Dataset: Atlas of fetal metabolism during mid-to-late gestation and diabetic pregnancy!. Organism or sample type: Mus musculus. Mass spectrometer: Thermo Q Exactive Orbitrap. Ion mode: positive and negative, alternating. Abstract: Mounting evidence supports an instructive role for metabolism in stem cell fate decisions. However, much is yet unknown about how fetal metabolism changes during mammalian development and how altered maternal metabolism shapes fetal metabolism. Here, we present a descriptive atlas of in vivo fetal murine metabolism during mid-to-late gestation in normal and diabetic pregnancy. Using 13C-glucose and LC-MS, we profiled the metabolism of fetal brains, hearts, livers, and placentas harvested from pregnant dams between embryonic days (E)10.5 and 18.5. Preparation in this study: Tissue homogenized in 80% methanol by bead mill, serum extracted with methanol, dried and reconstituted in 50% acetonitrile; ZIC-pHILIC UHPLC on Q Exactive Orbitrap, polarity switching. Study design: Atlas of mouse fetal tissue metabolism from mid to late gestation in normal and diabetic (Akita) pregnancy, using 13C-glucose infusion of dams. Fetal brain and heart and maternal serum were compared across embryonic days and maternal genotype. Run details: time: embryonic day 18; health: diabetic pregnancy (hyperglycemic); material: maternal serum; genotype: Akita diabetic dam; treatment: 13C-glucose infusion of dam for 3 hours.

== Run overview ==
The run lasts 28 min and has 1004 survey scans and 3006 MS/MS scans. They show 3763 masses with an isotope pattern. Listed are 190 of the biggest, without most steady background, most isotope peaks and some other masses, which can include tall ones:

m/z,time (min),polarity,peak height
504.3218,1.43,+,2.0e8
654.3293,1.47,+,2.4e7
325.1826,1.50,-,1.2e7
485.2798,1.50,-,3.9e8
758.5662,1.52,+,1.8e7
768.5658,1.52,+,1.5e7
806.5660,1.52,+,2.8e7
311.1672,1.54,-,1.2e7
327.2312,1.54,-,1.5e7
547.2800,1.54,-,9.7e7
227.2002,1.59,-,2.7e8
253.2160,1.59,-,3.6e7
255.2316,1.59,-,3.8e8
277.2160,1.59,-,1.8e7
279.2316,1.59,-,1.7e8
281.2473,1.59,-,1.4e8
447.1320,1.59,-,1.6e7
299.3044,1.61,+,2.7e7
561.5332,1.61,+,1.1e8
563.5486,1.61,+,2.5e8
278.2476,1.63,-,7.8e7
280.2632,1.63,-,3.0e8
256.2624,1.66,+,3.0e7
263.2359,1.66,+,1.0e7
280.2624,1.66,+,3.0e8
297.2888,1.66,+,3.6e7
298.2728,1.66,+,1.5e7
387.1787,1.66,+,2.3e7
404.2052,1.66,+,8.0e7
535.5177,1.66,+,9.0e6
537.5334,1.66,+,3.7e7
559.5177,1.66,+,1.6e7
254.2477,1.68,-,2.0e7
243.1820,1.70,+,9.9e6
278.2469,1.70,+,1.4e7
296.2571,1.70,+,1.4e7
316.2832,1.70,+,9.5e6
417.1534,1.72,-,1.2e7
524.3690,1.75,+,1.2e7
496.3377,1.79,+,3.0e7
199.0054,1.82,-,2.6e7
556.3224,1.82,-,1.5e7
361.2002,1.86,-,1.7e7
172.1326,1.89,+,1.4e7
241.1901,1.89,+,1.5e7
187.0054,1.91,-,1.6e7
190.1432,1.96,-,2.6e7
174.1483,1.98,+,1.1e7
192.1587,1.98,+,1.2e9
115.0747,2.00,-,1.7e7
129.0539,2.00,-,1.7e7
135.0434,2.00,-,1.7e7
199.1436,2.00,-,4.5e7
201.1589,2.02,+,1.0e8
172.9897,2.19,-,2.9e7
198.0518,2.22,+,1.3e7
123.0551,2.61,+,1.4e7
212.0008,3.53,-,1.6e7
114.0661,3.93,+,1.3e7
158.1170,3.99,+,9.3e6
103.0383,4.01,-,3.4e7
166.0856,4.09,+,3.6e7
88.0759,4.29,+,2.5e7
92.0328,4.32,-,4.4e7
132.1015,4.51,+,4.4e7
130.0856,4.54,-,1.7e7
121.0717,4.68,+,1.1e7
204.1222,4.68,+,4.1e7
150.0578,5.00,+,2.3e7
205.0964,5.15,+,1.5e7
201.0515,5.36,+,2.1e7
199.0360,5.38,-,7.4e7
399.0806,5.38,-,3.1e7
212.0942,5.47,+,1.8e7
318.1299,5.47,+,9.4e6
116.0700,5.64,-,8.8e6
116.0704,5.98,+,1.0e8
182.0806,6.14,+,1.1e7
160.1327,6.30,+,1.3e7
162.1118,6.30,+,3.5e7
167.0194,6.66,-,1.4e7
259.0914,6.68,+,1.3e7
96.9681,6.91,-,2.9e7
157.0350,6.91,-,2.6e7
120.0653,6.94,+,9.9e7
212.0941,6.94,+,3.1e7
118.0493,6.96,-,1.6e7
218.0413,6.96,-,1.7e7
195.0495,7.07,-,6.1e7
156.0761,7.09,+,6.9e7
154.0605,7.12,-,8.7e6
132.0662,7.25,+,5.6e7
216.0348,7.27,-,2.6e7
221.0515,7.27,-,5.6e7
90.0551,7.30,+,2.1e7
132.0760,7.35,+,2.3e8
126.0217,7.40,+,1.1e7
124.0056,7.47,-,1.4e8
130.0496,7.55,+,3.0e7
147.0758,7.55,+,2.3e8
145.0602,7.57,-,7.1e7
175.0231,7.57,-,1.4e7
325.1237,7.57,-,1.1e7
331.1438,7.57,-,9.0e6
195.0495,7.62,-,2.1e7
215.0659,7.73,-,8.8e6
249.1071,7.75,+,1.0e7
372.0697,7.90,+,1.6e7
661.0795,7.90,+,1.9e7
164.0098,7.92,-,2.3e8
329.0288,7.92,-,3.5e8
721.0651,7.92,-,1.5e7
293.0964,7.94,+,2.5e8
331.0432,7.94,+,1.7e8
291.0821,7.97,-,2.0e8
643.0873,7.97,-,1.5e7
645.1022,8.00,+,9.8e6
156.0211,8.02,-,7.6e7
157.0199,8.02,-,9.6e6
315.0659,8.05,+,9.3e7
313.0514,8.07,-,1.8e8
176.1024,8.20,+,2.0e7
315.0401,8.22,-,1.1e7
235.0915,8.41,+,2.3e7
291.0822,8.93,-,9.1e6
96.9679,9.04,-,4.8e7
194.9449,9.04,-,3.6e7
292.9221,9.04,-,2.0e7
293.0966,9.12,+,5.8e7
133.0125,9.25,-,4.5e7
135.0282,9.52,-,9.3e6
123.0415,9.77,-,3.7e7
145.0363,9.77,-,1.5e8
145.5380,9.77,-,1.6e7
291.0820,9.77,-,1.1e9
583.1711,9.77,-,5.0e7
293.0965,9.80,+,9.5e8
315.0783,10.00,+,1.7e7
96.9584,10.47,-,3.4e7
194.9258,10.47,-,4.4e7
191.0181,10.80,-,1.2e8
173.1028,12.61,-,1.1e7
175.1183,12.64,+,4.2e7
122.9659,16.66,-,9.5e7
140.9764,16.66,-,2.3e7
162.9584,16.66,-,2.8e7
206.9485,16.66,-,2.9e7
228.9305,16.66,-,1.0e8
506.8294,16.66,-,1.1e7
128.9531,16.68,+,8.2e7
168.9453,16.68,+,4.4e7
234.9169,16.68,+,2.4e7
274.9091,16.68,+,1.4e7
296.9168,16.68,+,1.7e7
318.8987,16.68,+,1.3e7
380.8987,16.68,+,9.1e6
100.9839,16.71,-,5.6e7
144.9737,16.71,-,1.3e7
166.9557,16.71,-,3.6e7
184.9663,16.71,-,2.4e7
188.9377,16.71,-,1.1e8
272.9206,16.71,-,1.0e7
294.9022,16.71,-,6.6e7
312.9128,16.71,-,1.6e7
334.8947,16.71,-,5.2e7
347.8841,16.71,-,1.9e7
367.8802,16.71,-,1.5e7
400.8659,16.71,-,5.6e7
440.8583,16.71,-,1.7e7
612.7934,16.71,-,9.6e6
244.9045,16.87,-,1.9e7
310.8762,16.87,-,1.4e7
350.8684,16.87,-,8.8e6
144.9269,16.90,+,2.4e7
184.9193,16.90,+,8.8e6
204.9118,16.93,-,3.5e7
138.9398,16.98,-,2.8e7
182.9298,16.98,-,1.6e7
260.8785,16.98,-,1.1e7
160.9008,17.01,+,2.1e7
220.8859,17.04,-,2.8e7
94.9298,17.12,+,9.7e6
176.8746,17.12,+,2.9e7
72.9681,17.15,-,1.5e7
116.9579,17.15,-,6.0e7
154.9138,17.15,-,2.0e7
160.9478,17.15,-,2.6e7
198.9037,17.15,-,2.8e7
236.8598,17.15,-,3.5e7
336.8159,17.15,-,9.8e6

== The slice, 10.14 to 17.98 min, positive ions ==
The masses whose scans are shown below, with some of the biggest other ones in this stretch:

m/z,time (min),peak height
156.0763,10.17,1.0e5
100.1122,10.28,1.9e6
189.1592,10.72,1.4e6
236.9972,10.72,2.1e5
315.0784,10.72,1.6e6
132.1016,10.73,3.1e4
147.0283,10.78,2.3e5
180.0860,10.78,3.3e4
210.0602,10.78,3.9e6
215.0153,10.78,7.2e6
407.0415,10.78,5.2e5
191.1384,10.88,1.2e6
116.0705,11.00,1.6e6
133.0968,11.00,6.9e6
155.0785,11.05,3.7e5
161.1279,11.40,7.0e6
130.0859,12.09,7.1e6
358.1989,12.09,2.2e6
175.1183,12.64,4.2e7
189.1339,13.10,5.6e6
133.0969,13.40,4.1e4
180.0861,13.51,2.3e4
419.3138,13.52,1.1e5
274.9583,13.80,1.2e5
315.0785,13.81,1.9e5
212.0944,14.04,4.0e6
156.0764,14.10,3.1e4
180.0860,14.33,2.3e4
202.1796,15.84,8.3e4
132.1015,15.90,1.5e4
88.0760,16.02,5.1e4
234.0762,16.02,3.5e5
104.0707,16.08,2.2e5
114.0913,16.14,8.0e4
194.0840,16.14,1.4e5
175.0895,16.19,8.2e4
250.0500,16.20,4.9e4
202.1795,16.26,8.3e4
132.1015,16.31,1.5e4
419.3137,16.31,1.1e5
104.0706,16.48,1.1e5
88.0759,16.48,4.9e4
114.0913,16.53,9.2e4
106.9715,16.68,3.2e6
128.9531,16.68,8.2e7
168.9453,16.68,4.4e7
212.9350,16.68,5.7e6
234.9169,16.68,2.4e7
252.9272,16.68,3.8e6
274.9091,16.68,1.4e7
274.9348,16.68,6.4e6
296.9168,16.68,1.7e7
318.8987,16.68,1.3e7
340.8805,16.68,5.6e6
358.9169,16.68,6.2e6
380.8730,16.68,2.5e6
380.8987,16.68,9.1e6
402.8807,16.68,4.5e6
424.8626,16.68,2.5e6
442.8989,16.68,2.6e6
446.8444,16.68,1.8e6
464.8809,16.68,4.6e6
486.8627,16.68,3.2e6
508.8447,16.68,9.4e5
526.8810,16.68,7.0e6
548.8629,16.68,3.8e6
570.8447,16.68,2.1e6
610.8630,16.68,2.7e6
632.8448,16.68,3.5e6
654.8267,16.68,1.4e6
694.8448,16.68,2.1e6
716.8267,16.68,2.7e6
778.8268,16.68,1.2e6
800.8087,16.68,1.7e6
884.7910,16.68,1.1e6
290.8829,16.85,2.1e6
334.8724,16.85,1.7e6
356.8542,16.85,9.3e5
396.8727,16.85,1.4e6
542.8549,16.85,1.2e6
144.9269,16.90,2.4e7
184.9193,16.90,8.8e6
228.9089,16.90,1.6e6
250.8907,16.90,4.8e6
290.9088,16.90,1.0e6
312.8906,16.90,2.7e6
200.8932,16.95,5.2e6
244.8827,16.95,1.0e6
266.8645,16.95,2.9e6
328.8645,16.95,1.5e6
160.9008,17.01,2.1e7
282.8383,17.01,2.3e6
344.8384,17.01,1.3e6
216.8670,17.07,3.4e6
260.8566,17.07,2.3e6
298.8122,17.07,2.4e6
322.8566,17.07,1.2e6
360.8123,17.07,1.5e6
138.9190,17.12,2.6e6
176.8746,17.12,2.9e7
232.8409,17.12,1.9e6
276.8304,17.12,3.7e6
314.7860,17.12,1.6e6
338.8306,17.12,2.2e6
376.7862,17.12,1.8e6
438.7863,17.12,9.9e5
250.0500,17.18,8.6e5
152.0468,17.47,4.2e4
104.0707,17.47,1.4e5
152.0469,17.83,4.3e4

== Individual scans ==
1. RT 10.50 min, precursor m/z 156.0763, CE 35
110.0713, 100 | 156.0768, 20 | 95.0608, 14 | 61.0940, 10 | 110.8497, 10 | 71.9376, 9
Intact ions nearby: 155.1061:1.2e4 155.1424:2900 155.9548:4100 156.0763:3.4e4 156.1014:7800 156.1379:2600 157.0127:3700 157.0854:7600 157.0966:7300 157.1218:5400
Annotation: C6H10N3O2+; most likely C6H9N3O2 as [M+H]+. No structure assigned. Estimated probability 0.77.
Candidates for C6H9N3O2 [M+H]+, with the chance of each: histidine, NC(Cc1c[nH]cn1)C(=O)O (0.38); 2-amino-1,3-diazabicyclo[3.2.0]hept-2-ene-7-carboxylic acid, NC1=NCC2CC(C(=O)O)N12 (0.06); Cc1ncc(N)n1CC(=O)O (in silico) (0.05); something else (0.51)
Peaks: 156.0768 precursor; 110.0713 C5H8N3+; 95.0608 C5H7N2+

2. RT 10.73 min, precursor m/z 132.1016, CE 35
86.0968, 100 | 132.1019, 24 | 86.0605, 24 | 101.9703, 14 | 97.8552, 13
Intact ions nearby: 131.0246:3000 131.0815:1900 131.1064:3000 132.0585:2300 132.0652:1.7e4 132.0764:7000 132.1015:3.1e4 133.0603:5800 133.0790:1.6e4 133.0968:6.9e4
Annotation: C6H14NO2+; most likely C6H13NO2 as [M+H]+. No structure assigned. Estimated probability 0.83.
Candidates for C6H13NO2 [M+H]+, with the chance of each: Leucine, CC(C)CC(N)C(=O)O (0.19); Isoleucine, CCC(C)C(N)C(=O)O (0.03); something else (0.78)
Peaks: 132.1019 precursor; 86.0968 C5H12N+; 86.0605 C4H8NO+

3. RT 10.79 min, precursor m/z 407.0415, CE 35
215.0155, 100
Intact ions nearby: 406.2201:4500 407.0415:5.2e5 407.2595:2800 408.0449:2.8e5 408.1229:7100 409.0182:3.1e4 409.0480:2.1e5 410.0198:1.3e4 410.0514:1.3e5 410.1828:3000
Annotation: No annotation.

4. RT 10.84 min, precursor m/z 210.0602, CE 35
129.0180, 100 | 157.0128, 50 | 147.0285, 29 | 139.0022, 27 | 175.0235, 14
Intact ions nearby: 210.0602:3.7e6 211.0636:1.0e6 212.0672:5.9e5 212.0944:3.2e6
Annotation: Citric acid, C6H8O7, [M+NH4]+, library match (level 2). SMILES O=C(O)CC(O)(CC(=O)O)C(=O)O.
Peaks: 175.0235 C6H7O6+; 157.0128 C6H5O5+; 147.0285 C5H7O5+; 129.0180 C5H5O4+

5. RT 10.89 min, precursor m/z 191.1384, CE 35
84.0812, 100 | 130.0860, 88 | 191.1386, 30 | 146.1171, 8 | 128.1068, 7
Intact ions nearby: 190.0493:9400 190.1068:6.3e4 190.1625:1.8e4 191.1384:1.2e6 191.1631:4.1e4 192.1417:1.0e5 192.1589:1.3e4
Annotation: [M+H]+ of C8H18N2O3, probably 2-amino-6-(2-hydroxyethylamino)hexanoic acid, NC(CCCCNCCO)C(=O)O. Estimated probability 0.74.
Candidates for C8H18N2O3 [M+H]+, with the chance of each: 2-amino-6-(2-hydroxyethylamino)hexanoic acid, NC(CCCCNCCO)C(=O)O (0.74); something else (0.26)
Peaks: 191.1386 precursor; 146.1171 C7H16NO2+; 130.0860 C6H12NO2+ (piece *CCCCC(N)C(=O)O); 128.1068 C7H14NO+; 84.0812 C5H10N+

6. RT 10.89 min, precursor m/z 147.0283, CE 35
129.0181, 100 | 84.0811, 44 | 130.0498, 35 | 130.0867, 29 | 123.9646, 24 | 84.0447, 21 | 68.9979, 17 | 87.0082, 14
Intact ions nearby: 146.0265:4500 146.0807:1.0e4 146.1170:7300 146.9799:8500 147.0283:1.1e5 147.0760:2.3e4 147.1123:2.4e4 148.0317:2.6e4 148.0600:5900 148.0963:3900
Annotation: Appears at about the same time as scan 4, whose fragments include this mass, so it may be a piece formed before the scan. From this scan alone: Mass differences fit H2O to 129.0181, C2H4O2 to 87.0082. Small ions: 87.0082 C3H3O3+, 84.0447 C4H6NO+. Possible markers: 84.0447 (glutamate or glutamine fragment).

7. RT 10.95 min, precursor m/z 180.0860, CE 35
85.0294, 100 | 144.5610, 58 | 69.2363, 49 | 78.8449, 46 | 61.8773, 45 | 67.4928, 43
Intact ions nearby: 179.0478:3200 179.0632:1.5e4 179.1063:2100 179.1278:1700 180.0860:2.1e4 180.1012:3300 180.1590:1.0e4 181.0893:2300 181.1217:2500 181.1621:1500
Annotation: Ion formula C6H14NO5+; adduct and structure open. A better scan would help confirm this. Some main peaks are unassigned, so the spectrum may be mixed.

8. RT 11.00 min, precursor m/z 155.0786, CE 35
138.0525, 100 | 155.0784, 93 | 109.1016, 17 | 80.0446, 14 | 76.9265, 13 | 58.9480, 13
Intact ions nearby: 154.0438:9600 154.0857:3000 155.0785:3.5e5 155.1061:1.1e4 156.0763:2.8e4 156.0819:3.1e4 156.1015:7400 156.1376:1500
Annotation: Best ion formula, uncertain: C5H12N2NaO2+. Estimated probability 0.54.
Candidates for C5H12N2O2 [M+Na]+, with the chance of each: Ornithine, NCCCC(N)C(=O)O (0.15); something else (0.85)
Peaks: 155.0784 precursor; 138.0525 C5H9NNaO2+

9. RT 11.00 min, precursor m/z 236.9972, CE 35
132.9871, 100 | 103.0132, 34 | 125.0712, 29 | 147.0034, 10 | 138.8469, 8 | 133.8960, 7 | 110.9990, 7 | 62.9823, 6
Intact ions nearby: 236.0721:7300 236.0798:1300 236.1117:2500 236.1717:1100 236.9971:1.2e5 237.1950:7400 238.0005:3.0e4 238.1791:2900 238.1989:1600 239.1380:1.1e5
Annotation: Comes out with scan 4, and together they fit one molecule, C6H8O7, as [M+NH4]+ there and [M+2Na-H]+ here. Without that clue: Reads as inorganic or metal-containing ion. Estimated probability 0.80.

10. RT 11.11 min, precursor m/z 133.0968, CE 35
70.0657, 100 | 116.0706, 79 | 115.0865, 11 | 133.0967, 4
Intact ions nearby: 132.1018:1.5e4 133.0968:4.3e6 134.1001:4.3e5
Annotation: [M+H]+ of C5H12N2O2, probably Ornithine, NCCCC(N)C(=O)O. Estimated probability 0.83.
Candidates for C5H12N2O2 [M+H]+, with the chance of each: Ornithine, NCCCC(N)C(=O)O (0.83); something else (0.17)
Peaks: 133.0967 precursor; 116.0706 C5H10NO2+; 115.0865 C5H11N2O+; 70.0657 C4H8N+

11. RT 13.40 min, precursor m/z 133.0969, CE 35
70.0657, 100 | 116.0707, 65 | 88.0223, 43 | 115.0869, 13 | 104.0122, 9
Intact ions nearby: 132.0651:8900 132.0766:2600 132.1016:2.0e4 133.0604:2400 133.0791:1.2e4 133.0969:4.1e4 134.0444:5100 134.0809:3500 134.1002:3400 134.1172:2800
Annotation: [M+H]+ of C5H12N2O2, probably Ornithine, NCCCC(N)C(=O)O. Estimated probability 0.81.
Candidates for C5H12N2O2 [M+H]+, with the chance of each: Ornithine, NCCCC(N)C(=O)O (0.81); something else (0.19)
Peaks: 116.0707 C5H10NO2+; 115.0869 C5H11N2O+; 70.0657 C4H8N+

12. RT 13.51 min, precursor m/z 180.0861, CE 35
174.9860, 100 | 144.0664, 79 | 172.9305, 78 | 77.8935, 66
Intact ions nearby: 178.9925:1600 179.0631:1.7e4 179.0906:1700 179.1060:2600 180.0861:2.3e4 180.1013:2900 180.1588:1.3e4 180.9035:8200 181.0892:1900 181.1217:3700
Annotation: Ion formula C6H14NO5+; adduct and structure open. A better scan would help confirm this. Some main peaks are unassigned, so the spectrum may be mixed.

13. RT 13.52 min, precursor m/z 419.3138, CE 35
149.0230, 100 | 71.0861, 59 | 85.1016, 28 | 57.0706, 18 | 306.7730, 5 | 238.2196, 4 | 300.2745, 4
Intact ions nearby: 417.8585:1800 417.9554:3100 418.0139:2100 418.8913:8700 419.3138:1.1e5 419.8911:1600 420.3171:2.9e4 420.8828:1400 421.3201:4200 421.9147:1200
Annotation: C26H43O4+; most likely C26H42O4 as [M+H]+. No structure assigned. Estimated probability 0.98.
Peaks: 149.0230 C8H5O3+; 85.1016 C6H13+; 71.0861 C5H11+; 57.0706 C4H9+

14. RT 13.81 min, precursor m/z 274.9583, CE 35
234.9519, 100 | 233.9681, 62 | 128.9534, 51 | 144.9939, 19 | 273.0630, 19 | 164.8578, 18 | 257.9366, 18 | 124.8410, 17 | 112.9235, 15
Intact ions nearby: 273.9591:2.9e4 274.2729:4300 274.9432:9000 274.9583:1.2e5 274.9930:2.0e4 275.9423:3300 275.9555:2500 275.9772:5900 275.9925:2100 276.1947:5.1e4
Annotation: Reads as inorganic or metal-containing ion. Estimated probability 0.80.

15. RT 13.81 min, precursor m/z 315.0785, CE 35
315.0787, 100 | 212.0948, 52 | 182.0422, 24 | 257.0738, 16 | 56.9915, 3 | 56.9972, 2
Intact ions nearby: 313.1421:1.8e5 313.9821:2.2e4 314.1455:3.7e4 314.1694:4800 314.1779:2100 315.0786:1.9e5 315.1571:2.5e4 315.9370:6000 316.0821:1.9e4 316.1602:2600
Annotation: Ion formula C10H16N2NaO8+; adduct and structure open.

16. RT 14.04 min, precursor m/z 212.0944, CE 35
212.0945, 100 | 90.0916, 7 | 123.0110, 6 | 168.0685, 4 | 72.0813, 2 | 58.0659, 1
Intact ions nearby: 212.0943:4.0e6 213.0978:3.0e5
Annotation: Ion formula C7H18NO4S+; adduct and structure open. Estimated probability 1.00.
Peaks: 212.0945 precursor; 168.0685 C5H14NO3S+; 123.0110 C3H7O3S+; 90.0916 C4H12NO+; 72.0813 C4H10N+; 58.0659 C3H8N+

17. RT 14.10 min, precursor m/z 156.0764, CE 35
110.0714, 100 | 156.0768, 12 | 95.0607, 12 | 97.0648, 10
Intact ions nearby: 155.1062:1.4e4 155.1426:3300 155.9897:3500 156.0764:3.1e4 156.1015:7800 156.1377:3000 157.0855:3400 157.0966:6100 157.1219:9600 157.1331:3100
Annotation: C6H10N3O2+; most likely C6H9N3O2 as [M+H]+. No structure assigned. Estimated probability 0.78.
Candidates for C6H9N3O2 [M+H]+, with the chance of each: histidine, NC(Cc1c[nH]cn1)C(=O)O (0.34); 3-Imidazolyl-alanine, NC(Cc1ncc[nH]1)C(=O)O (0.07); Cc1ncc(N)n1CC(=O)O (in silico) (0.03); something else (0.56)
Peaks: 156.0768 precursor; 110.0714 C5H8N3+; 95.0607 C5H7N2+

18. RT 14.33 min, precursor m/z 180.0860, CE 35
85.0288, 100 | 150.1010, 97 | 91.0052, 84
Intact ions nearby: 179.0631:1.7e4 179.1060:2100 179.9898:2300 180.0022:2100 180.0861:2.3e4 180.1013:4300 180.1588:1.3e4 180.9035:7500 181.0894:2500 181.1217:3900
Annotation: Ion formula C6H14NO5+; adduct and structure open. The spectrum may be mixed.

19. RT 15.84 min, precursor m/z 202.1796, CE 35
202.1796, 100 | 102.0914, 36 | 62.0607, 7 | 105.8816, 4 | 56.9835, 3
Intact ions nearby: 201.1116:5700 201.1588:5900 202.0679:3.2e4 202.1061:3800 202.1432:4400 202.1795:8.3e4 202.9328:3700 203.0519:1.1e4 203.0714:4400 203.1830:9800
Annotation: [M+H]+ of C11H23NO2, probably 4-Hydroxy-1-(2-hydroxyethyl)-2,2,6,6-tetramethylpiperidine, CC1(C)CC(O)CC(C)(C)N1CCO. Estimated probability 0.77.
Candidates for C11H23NO2 [M+H]+, with the chance of each: 4-Hydroxy-1-(2-hydroxyethyl)-2,2,6,6-tetramethylpiperidine, CC1(C)CC(O)CC(C)(C)N1CCO (0.77); something else (0.23)
Peaks: 202.1796 precursor; 102.0914 C5H12NO+; 62.0607 C2H8NO+

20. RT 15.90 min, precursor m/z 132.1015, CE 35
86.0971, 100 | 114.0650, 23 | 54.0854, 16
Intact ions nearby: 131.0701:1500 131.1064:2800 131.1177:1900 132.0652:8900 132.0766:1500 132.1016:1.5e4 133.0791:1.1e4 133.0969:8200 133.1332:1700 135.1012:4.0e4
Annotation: C6H14NO2+; most likely C6H13NO2 as [M+H]+. No structure assigned. Estimated probability 0.83.
Candidates for C6H13NO2 [M+H]+, with the chance of each: Isoleucine, CCC(C)C(N)C(=O)O (0.27); Leucine, CC(C)CC(N)C(=O)O (0.06); Norleucine, CCCCC(N)C(=O)O (0.03); something else (0.64)
Peaks: 86.0971 C5H12N+

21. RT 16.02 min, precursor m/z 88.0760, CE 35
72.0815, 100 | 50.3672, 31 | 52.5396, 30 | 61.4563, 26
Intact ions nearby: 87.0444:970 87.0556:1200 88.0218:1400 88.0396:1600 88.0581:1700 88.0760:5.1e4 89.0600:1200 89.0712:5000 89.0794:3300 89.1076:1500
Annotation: Ion formula C4H10NO+; adduct and structure open. A better scan would help confirm this.

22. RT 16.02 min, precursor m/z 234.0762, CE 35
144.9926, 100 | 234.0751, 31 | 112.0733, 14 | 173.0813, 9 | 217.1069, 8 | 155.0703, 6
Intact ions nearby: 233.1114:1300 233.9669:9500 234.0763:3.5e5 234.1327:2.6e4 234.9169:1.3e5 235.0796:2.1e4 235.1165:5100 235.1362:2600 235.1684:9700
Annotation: [M+Na]+ of C7H17NO4S; best candidate, uncertain: C[N+](C)(CCO)CCCS(=O)(=O)[O-]. Estimated probability 0.59.
Candidates for C7H17NO4S [M+Na]+, with the chance of each: C[N+](C)(CCO)CCCS(=O)(=O)[O-] (0.59); something else (0.41)
Peaks: 234.0751 precursor; 144.9926 C3H6NaO3S+; 112.0733 C4H11NNaO+

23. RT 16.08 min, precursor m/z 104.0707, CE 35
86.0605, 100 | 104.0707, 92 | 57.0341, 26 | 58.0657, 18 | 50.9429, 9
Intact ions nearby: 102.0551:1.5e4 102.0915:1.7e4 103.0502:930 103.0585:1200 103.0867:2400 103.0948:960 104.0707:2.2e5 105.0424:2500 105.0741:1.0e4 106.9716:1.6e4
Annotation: [M+H]+ of C4H9NO2; best candidate, uncertain: 3-aminoisobutanoic acid, CC(CN)C(=O)O. Estimated probability 0.62.
Candidates for C4H9NO2 [M+H]+, with the chance of each: 3-aminoisobutanoic acid, CC(CN)C(=O)O (0.62); something else (0.38)
Peaks: 104.0707 precursor; 86.0605 C4H8NO+; 58.0657 C3H8N+; 57.0341 C3H5O+

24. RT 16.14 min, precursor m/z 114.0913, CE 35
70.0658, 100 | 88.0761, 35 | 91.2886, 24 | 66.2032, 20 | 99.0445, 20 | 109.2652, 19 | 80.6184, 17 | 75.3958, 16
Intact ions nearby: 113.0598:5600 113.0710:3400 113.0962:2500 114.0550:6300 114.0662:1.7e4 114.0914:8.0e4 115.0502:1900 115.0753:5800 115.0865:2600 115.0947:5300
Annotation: Ion formula C6H12NO+; adduct and structure open. Estimated probability 0.97.
Candidates for C6H13NO2 [M+H-H2O]+, with the chance of each: 4-(2-Hydroxyethyl)morpholine, OCCN1CCOCC1 (0.26); something else (0.74)
Peaks: 88.0761 C4H10NO+; 70.0658 C4H8N+

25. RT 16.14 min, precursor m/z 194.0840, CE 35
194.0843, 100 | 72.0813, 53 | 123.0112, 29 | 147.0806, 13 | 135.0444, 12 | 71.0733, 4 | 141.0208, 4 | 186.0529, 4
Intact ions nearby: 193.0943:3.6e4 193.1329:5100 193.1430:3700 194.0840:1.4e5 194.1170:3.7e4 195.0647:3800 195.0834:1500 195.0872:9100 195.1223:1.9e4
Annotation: Best ion formula, uncertain: C7H16NO3S+. Estimated probability 0.77.
Peaks: 194.0843 precursor; 123.0112 C3H7O3S+; 72.0813 C4H10N+

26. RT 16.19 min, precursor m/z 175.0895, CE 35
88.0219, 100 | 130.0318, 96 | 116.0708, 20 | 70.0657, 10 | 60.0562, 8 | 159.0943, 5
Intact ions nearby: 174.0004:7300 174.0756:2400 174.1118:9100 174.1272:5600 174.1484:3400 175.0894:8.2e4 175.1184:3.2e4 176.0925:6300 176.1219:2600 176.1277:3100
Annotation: [M+H]+ of C7H14N2OS; best candidate, uncertain: N,N-dimethylmorpholine-4-carbothioamide, CN(C)C(=S)N1CCOCC1. Estimated probability 0.57.
Candidates for C7H14N2OS [M+H]+, with the chance of each: N,N-dimethylmorpholine-4-carbothioamide, CN(C)C(=S)N1CCOCC1 (0.57); something else (0.43)
Peaks: 130.0318 C5H8NOS+; 88.0219 C3H6NS+; 70.0657 C4H8N+

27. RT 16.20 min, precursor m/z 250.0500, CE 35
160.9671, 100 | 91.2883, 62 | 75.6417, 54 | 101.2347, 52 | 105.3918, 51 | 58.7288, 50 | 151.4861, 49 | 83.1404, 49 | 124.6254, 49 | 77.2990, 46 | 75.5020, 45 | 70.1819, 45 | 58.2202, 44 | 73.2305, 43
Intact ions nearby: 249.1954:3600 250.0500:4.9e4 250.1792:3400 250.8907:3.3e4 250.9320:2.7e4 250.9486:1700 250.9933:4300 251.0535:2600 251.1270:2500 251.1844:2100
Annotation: Ion formula C7H17KNO4S+; adduct and structure open. Another ion of the same compound would help confirm this. Some main peaks are unassigned, so the spectrum may be mixed.

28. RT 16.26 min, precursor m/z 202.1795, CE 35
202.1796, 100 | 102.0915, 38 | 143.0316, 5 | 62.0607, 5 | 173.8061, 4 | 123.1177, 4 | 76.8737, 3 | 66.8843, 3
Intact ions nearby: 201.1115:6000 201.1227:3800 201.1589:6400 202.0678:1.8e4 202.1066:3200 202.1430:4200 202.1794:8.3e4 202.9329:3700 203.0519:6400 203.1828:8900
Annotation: [M+H]+ of C11H23NO2, probably 4-Hydroxy-1-(2-hydroxyethyl)-2,2,6,6-tetramethylpiperidine, CC1(C)CC(O)CC(C)(C)N1CCO. Estimated probability 0.75.
Candidates for C11H23NO2 [M+H]+, with the chance of each: 4-Hydroxy-1-(2-hydroxyethyl)-2,2,6,6-tetramethylpiperidine, CC1(C)CC(O)CC(C)(C)N1CCO (0.75); 1-(2-hydroxyethyl)-2,2,5,6-tetramethylpiperidin-4-ol, CC1C(O)CC(C)(C)N(CCO)C1C (0.04); 1-(2-hydroxyethyl)-2,2,5,5-tetramethylpiperidin-4-ol, CC1(C)CN(CCO)C(C)(C)CC1O (0.04); something else (0.17)
Peaks: 202.1796 precursor; 123.1177 C9H15+; 102.0915 C5H12NO+; 62.0607 C2H8NO+

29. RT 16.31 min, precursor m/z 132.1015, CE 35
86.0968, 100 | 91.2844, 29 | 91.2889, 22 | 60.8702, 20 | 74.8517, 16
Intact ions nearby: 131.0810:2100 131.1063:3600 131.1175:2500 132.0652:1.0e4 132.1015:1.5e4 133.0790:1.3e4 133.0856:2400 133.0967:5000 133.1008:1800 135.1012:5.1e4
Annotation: C6H14NO2+; most likely C6H13NO2 as [M+H]+. No structure assigned. A better scan would help confirm this. Estimated probability 0.93.
Candidates for C6H13NO2 [M+H]+, with the chance of each: Leucine, CC(C)CC(N)C(=O)O (0.45); 2-(propylamino)propanoic acid, CCCNC(C)C(=O)O (0.04); 2-(propan-2-ylamino)propanoic acid, CC(C)NC(C)C(=O)O (0.03); something else (0.48)
Peaks: 86.0968 C5H12N+

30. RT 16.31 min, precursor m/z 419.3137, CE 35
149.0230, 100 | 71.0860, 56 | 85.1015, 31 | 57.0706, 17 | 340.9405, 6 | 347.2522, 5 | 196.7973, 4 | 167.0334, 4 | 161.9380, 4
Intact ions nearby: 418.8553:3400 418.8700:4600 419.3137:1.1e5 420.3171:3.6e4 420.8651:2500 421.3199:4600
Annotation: Tentative formulas, best first: C26H43O4+ 0.89. Top candidate: [M+H]+ of C26H42O4. If C26H43O4+: fragment formulas: 167.0334 C8H7O4+, 149.0230 C8H5O3+, 85.1015 C6H13+, 71.0860 C5H11+, 57.0706 C4H9+. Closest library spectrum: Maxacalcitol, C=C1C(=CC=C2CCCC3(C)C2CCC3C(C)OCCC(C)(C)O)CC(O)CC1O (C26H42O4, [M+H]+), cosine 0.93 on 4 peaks; too weak to name it.

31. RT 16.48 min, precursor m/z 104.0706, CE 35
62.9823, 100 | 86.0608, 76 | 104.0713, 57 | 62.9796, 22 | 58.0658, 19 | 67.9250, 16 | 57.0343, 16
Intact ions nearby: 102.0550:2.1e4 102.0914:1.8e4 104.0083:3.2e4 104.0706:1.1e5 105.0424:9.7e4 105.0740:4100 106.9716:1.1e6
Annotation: Best ion formula, uncertain: C4H10NO2+.

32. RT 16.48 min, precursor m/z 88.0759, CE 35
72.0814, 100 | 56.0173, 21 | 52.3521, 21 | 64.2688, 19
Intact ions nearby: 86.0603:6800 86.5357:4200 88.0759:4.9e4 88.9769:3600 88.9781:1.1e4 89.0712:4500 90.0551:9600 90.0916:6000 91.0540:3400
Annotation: Ion formula C4H10NO+; adduct and structure open. A better scan would help confirm this.

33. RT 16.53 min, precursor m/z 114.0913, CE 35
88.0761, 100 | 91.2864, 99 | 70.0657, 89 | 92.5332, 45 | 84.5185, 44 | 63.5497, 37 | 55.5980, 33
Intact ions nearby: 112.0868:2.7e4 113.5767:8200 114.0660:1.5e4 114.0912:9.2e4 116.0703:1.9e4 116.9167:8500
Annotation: C6H12NO+; most likely C6H11NO as [M+H]+. No structure assigned. Some main peaks are unassigned, so the spectrum may be mixed.

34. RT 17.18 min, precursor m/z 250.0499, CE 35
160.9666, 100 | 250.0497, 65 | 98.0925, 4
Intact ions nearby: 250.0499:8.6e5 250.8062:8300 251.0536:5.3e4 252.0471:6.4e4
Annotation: Ion formula C7H17KNO4S+; adduct and structure open. Another ion of the same compound would help confirm this. Estimated probability 0.96.
Peaks: 250.0497 precursor; 160.9666 C3H6KO3S+

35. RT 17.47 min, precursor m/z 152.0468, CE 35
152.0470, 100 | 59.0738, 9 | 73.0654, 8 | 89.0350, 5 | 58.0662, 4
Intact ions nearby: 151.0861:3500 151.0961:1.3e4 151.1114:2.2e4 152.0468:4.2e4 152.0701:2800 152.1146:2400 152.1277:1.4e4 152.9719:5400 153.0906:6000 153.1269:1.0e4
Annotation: Ion formula C6H11KNO+; adduct and structure open. Another ion of the same compound would help confirm this. Estimated probability 0.90.
Peaks: 152.0470 precursor; 73.0654 C4H9O+; 58.0662 C3H8N+

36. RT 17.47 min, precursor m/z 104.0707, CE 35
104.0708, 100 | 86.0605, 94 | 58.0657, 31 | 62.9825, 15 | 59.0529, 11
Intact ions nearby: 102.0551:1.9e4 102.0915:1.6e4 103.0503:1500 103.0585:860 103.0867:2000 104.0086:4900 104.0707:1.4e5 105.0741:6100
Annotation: Ion formula C4H10NO2+; adduct and structure open. Estimated probability 0.96.
Candidates for C4H9NO2 [M+H]+, with the chance of each: 1-amino-1-hydroxybutan-2-one, CCC(=O)C(N)O (0.11); 3-aminoisobutanoic acid, CC(CN)C(=O)O (0.05); 4-amino-3-hydroxybutan-2-one, CC(=O)C(O)CN (0.03); something else (0.81)
Peaks: 104.0708 precursor; 86.0605 C4H8NO+; 58.0657 C3H8N+

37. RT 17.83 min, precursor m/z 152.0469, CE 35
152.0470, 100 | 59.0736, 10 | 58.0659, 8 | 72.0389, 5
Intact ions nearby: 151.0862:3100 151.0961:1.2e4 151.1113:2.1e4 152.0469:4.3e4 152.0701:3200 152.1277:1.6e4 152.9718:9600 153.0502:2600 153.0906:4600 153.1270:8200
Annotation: Ion formula C6H11KNO+; adduct and structure open. Another ion of the same compound would help confirm this. Estimated probability 0.90.
Peaks: 152.0470 precursor; 58.0659 C3H8N+

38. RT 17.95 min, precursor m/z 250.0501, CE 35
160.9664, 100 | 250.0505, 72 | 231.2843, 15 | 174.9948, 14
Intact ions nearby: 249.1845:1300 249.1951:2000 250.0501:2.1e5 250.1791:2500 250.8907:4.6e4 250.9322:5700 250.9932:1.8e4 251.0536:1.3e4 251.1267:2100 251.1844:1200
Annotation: Ion formula C7H17KNO4S+; adduct and structure open. Another ion of the same compound would help confirm this. Estimated probability 0.96.
Peaks: 250.0505 precursor; 160.9664 C3H6KO3S+

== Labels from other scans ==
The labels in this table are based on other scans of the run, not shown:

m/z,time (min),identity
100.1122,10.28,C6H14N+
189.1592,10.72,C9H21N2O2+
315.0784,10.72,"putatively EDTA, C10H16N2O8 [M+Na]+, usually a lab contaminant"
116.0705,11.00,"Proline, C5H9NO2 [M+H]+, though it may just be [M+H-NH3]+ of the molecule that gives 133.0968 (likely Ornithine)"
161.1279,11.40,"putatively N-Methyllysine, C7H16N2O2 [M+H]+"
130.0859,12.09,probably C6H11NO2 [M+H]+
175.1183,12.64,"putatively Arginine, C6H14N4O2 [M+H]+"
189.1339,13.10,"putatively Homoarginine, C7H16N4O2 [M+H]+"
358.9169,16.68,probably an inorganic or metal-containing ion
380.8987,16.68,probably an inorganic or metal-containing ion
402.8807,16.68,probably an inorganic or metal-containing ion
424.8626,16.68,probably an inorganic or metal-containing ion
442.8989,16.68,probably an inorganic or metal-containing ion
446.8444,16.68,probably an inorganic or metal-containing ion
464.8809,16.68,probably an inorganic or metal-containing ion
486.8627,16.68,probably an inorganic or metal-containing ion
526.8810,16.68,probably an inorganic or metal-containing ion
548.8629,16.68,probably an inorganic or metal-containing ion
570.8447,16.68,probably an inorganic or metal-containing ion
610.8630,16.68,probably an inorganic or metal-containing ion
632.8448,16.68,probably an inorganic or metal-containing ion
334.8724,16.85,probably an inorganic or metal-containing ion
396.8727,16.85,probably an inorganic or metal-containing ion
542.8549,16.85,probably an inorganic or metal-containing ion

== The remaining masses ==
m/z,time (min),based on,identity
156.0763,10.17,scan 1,probably C6H9N3O2 [M+H]+
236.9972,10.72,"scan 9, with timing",probably [M+2Na-H]+ of the molecule that gives 210.0602 (putatively Citric acid)
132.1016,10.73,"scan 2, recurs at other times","probably C6H13NO2 [M+H]+ (perhaps background, or a peak's tail)"
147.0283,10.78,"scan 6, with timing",probably an in-source fragment of the molecule that gives 210.0602 (putatively Citric acid)
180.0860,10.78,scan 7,probably C6H14NO5+ (the spectrum may be mixed)
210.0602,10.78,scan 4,"putatively Citric acid, C6H8O7 [M+NH4]+"
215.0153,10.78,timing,probably [M+Na]+ of the molecule that gives 210.0602 (putatively Citric acid)
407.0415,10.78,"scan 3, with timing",probably [2M+Na]+ of the molecule that gives 210.0602 (putatively Citric acid)
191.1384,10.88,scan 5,"likely 2-amino-6-(2-hydroxyethylamino)hexanoic acid, C8H18N2O3 [M+H]+"
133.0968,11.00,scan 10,"likely Ornithine, C5H12N2O2 [M+H]+"
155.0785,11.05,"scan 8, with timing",probably [M+Na]+ of the molecule that gives 133.0968 (likely Ornithine)
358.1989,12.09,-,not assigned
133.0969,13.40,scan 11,"likely Ornithine, C5H12N2O2 [M+H]+"
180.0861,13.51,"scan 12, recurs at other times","probably C6H14NO5+ (the spectrum may be mixed) (perhaps background, or a peak's tail)"
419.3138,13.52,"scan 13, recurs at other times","probably C26H42O4 [M+H]+ (perhaps background, or a peak's tail)"
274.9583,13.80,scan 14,probably an inorganic or metal-containing ion
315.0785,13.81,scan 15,probably C10H16N2NaO8+
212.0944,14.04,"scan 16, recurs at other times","C7H18NO4S+ (perhaps background, or a peak's tail)"
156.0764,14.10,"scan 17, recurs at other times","probably C6H9N3O2 [M+H]+ (perhaps background, or a peak's tail)"
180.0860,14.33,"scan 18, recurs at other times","probably C6H14NO5+ (the spectrum may be mixed) (perhaps background, or a peak's tail)"
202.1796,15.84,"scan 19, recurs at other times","likely 4-Hydroxy-1-(2-hydroxyethyl)-2,2,6,6-tetramethylpiperidine, C11H23NO2 [M+H]+, usually a lab contaminant (perhaps background, or a peak's tail)"
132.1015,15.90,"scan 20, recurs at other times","probably C6H13NO2 [M+H]+ (perhaps background, or a peak's tail)"
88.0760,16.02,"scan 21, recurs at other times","probably C4H10NO+ (perhaps background, or a peak's tail)"
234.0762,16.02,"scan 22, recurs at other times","tentatively C[N+](C)(CCO)CCCS(=O)(=O)[O-], C7H17NO4S [M+Na]+, usually a lab contaminant (perhaps background, or a peak's tail)"
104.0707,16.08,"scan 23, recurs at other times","tentatively 3-aminoisobutanoic acid, C4H9NO2 [M+H]+ (perhaps background, or a peak's tail)"
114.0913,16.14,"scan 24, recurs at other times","C6H12NO+ (perhaps background, or a peak's tail)"
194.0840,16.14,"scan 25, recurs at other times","tentatively C7H16NO3S+ (perhaps background, or a peak's tail)"
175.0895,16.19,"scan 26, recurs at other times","tentatively N,N-dimethylmorpholine-4-carbothioamide, C7H14N2OS [M+H]+ (perhaps background, or a peak's tail)"
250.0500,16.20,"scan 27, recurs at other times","probably C7H17KNO4S+ (the spectrum may be mixed) (perhaps background, or a peak's tail)"
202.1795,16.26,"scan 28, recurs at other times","likely 4-Hydroxy-1-(2-hydroxyethyl)-2,2,6,6-tetramethylpiperidine, C11H23NO2 [M+H]+, usually a lab contaminant (perhaps background, or a peak's tail)"
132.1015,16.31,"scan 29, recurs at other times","probably C6H13NO2 [M+H]+ (perhaps background, or a peak's tail)"
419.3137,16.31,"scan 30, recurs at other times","not assigned (perhaps background, or a peak's tail)"
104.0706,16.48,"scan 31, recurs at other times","tentatively C4H10NO2+ (perhaps background, or a peak's tail)"
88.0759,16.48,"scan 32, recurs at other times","probably C4H10NO+ (perhaps background, or a peak's tail)"
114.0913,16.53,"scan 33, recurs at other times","probably C6H11NO [M+H]+ (the spectrum may be mixed) (perhaps background, or a peak's tail)"
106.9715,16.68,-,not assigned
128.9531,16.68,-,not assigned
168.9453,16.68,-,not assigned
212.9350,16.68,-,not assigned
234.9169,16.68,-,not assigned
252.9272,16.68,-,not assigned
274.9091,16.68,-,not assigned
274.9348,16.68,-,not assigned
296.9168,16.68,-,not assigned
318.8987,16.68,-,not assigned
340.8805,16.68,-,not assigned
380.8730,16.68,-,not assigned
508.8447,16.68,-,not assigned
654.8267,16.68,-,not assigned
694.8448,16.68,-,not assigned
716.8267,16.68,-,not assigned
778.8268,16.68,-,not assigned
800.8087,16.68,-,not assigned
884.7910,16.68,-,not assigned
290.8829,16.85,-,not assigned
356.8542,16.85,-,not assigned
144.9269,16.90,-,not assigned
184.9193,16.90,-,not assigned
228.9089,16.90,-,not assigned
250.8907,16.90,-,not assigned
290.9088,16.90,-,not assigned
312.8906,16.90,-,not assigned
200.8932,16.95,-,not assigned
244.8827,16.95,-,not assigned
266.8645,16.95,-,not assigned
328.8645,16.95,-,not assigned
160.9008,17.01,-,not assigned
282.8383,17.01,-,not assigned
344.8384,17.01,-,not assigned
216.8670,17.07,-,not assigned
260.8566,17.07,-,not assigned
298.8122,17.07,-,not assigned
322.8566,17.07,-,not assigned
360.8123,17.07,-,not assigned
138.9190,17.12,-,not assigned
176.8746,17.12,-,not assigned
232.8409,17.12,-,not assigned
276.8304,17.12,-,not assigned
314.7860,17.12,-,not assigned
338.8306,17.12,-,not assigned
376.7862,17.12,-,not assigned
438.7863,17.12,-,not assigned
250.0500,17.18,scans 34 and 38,probably C7H17KNO4S+
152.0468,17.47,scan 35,probably C6H11KNO+
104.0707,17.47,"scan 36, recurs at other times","C4H10NO2+ (perhaps background, or a peak's tail)"
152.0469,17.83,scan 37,probably C6H11KNO+

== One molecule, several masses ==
- At 10.78 min, 5 masses probably come from one molecule, putatively Citric acid (C6H8O7): 210.0602 [M+NH4]+, 215.0153 [M+Na]+, 236.9972 [M+2Na-H]+, 407.0415 [2M+Na]+ and 147.0283 fragment.
- At 11.00 min, 2 masses probably come from one molecule, likely Ornithine (C5H12N2O2): 133.0968 [M+H]+ and 155.0785 [M+Na]+.